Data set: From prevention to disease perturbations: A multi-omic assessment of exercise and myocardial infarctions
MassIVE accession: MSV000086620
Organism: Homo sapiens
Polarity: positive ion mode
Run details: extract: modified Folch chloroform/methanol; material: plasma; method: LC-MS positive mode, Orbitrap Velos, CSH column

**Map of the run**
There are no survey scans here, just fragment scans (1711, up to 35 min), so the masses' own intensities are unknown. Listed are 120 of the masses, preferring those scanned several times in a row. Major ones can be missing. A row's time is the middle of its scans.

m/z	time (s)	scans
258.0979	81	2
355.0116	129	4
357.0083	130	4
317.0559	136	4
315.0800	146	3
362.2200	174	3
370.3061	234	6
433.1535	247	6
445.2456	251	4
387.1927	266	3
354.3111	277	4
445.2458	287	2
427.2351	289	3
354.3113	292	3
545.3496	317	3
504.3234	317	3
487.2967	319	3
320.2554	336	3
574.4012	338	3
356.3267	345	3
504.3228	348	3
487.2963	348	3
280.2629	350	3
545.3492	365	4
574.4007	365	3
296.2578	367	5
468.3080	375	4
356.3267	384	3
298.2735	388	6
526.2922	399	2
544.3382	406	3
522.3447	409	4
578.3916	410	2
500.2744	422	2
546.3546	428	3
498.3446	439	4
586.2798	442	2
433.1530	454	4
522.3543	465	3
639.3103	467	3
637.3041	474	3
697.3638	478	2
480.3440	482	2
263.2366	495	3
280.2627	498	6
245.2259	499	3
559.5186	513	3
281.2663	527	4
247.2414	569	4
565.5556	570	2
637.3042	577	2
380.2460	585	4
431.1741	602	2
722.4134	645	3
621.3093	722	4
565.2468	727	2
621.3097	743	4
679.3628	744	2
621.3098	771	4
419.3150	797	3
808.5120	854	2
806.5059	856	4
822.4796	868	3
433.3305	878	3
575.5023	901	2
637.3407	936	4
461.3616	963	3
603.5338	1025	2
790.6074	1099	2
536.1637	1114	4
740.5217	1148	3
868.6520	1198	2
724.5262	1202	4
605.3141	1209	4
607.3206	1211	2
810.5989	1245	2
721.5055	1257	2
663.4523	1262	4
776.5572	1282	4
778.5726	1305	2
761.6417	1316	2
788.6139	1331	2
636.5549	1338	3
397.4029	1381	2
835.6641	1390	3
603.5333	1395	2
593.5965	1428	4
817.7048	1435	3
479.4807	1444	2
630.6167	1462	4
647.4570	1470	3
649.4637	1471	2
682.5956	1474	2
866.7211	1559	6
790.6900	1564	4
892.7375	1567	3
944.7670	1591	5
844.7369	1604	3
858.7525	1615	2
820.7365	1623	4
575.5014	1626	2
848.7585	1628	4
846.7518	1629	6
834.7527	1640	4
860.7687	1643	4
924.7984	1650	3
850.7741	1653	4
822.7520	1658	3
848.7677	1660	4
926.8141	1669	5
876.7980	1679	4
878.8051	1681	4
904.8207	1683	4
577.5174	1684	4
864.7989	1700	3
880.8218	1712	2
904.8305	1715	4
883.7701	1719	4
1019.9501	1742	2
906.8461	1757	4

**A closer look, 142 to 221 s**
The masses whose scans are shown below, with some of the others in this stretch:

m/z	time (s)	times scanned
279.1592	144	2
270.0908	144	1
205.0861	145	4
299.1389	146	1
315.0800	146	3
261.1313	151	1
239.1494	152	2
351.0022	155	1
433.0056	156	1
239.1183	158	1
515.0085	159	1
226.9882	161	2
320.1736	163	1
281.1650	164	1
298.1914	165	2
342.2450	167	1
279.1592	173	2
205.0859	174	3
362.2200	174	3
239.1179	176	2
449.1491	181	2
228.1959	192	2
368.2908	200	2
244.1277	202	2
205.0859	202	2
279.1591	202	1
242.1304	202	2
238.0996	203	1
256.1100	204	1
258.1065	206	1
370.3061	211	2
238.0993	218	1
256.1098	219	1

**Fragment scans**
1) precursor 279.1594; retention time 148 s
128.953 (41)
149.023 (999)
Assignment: Tentative composition C16H23O4+. Estimated probability 0.51.
Ranked candidates for C16H22O4 [M+H]+:
  Dibutyl phthalate, CCCCOC(=O)c1ccccc1C(=O)OCCCC, p=0.27
  not listed, p=0.73

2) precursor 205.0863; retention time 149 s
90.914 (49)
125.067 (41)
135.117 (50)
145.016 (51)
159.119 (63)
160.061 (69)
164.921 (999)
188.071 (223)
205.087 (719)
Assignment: Reads as inorganic or metal-containing ion. This scan alone may not settle the call. Estimated probability 0.78.

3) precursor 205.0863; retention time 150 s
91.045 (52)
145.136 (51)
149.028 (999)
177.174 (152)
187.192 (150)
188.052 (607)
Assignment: Tentative composition C12H13O3+. This scan alone may not settle the call. Much of the strong signal is not assigned to this ion.

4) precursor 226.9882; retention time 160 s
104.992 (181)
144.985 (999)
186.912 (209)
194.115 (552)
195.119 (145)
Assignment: Reads as salt cluster ion (C4H7O5Na4+). This scan alone may not settle the call. Estimated probability 0.95.

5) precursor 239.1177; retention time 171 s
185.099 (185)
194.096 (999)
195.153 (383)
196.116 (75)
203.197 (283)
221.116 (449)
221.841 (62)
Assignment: Tentative composition C15H15N2O+.

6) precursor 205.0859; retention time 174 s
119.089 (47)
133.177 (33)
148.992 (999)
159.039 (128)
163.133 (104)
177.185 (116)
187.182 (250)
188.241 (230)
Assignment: Tentative composition C12H13O3+. This scan alone may not settle the call. Much of the strong signal is not assigned to this ion.

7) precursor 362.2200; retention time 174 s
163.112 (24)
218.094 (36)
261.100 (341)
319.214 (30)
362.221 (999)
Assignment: Fragments: 319.214 C20H28N2Na+, 261.100 C15H14N2NaO+, 218.094 C14H13NNa+, 163.112 C11H15O+. Tentative composition C21H29N3NaO+. Estimated probability 0.62.
Ranked candidates for C21H29N3O [M+Na]+:
  disopyramide, CC(C)N(CCC(C(N)=O)(c1ccccc1)c1ccccn1)C(C)C, p=0.15
  not listed, p=0.85

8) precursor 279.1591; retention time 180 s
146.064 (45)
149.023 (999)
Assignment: Tentative composition C16H23O4+. Estimated probability 0.55.
Ranked candidates for C16H22O4 [M+H]+:
  Dibutyl phthalate, CCCCOC(=O)c1ccccc1C(=O)OCCCC, p=0.27
  not listed, p=0.73

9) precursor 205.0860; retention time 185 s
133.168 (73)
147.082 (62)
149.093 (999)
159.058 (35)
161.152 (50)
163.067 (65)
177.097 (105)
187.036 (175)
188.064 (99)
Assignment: Tentative composition C12H13O3+. This scan alone may not settle the call. Much of the strong signal is not assigned to this ion.

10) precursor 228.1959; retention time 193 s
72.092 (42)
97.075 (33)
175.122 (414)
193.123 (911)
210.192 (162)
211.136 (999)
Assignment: Composition C13H26NO2+; not identified further. This scan alone may not settle the call. Much of the strong signal is not assigned to this ion.

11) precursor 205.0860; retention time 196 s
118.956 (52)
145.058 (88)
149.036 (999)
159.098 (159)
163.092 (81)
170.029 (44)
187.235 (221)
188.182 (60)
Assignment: Tentative composition C12H13O3+. This scan alone may not settle the call. Much of the strong signal is not assigned to this ion.

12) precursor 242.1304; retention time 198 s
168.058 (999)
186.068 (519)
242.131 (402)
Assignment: Fragment formulas: 186.068 C9H13ClNO+, 168.058 C9H11ClN+. Likely threo-Dihydrobupropion, CC(NC(C)(C)C)C(O)c1cccc(Cl)c1 (C13H20ClNO, [M+H]+). Estimated probability 0.74.
Ranked candidates for C13H20ClNO [M+H]+:
  threo-Dihydrobupropion, CC(NC(C)(C)C)C(O)c1cccc(Cl)c1, p=0.74
  2-[tert-butyl(methyl)amino]-1-(2-chlorophenyl)ethanol, CN(CC(O)c1ccccc1Cl)C(C)(C)C (in silico), p=0.03
  not listed, p=0.23

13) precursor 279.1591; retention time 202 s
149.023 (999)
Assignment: Ion C16H23O4+, likely [M+H]+ of C16H22O4; structure open. Estimated probability 0.99.

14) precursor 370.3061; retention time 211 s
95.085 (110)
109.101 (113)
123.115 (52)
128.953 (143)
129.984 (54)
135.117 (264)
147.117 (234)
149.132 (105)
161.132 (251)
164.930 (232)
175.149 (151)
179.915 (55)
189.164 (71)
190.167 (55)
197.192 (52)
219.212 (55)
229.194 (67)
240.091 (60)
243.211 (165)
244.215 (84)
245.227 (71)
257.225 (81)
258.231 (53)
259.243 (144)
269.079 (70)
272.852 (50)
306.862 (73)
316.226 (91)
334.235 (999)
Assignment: Fragments with one fitting formula: 161.132 C12H17+, 147.117 C11H15+, 135.117 C10H15+, 109.101 C8H13+, 95.085 C7H11+.

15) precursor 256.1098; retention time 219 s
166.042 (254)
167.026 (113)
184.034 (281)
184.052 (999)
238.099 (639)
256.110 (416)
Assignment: [M+H]+ of C13H18ClNO2; a weak lead is Radafaxine, CC1NC(C)(C)COC1(O)c1cccc(Cl)c1 or something close to it. Estimated probability 0.60.
Ranked candidates for C13H18ClNO2 [M+H]+:
  Radafaxine, CC1NC(C)(C)COC1(O)c1cccc(Cl)c1, p=0.41
  hydroxybupropion, CC(NC(C)(C)CO)C(=O)c1cccc(Cl)c1, p=0.37
  2-(4-chlorophenyl)-3,5,5-trimethylmorpholin-2-ol, CC1NC(C)(C)COC1(O)c1ccc(Cl)cc1, p=0.03
  not listed, p=0.19

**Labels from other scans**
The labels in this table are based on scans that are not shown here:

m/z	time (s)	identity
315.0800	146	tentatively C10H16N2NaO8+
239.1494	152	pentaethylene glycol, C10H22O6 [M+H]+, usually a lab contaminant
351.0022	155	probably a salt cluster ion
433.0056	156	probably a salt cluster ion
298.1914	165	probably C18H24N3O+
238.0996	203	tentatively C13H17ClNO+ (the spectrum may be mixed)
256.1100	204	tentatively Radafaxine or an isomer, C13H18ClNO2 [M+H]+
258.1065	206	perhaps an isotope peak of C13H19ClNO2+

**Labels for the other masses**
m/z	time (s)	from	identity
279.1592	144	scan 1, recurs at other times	tentatively C16H23O4+ (perhaps background, or a peak's tail)
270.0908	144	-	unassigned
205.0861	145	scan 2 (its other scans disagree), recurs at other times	probably an inorganic or metal-containing ion (perhaps background, or a peak's tail)
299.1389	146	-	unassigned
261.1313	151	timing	probably [M+Na]+ of the molecule that gives 239.1494 (pentaethylene glycol), usually a lab contaminant
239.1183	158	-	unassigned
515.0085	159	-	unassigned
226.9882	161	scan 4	probably a salt cluster ion
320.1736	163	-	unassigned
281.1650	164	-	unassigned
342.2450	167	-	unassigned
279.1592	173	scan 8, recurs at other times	tentatively C16H23O4+ (perhaps background, or a peak's tail)
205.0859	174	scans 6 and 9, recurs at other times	tentatively C12H13O3+ (the spectrum may be mixed) (perhaps background, or a peak's tail)
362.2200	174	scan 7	tentatively C21H29N3NaO+
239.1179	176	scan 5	tentatively C15H15N2O+
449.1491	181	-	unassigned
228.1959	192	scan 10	probably C13H26NO2+ (the spectrum may be mixed)
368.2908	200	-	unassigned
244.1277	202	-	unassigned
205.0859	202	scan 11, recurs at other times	tentatively C12H13O3+ (the spectrum may be mixed) (perhaps background, or a peak's tail)
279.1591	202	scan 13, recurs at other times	probably C16H22O4 [M+H]+ (perhaps background, or a peak's tail)
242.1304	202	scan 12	likely threo-Dihydrobupropion, C13H20ClNO [M+H]+
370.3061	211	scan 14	unassigned
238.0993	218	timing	probably [M+H-H2O]+ of the molecule that gives 256.1098 (tentatively Radafaxine or an isomer)
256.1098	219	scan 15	tentatively Radafaxine or an isomer, C13H18ClNO2 [M+H]+

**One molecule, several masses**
- At 152 s, 2 masses probably come from one molecule, pentaethylene glycol (C10H22O6), usually a lab contaminant: 239.1494 [M+H]+ and 261.1313 [M+Na]+.
- At 219 s, 2 masses probably come from one molecule, tentatively Radafaxine or an isomer (C13H18ClNO2): 256.1098 [M+H]+ and 238.0993 [M+H-H2O]+.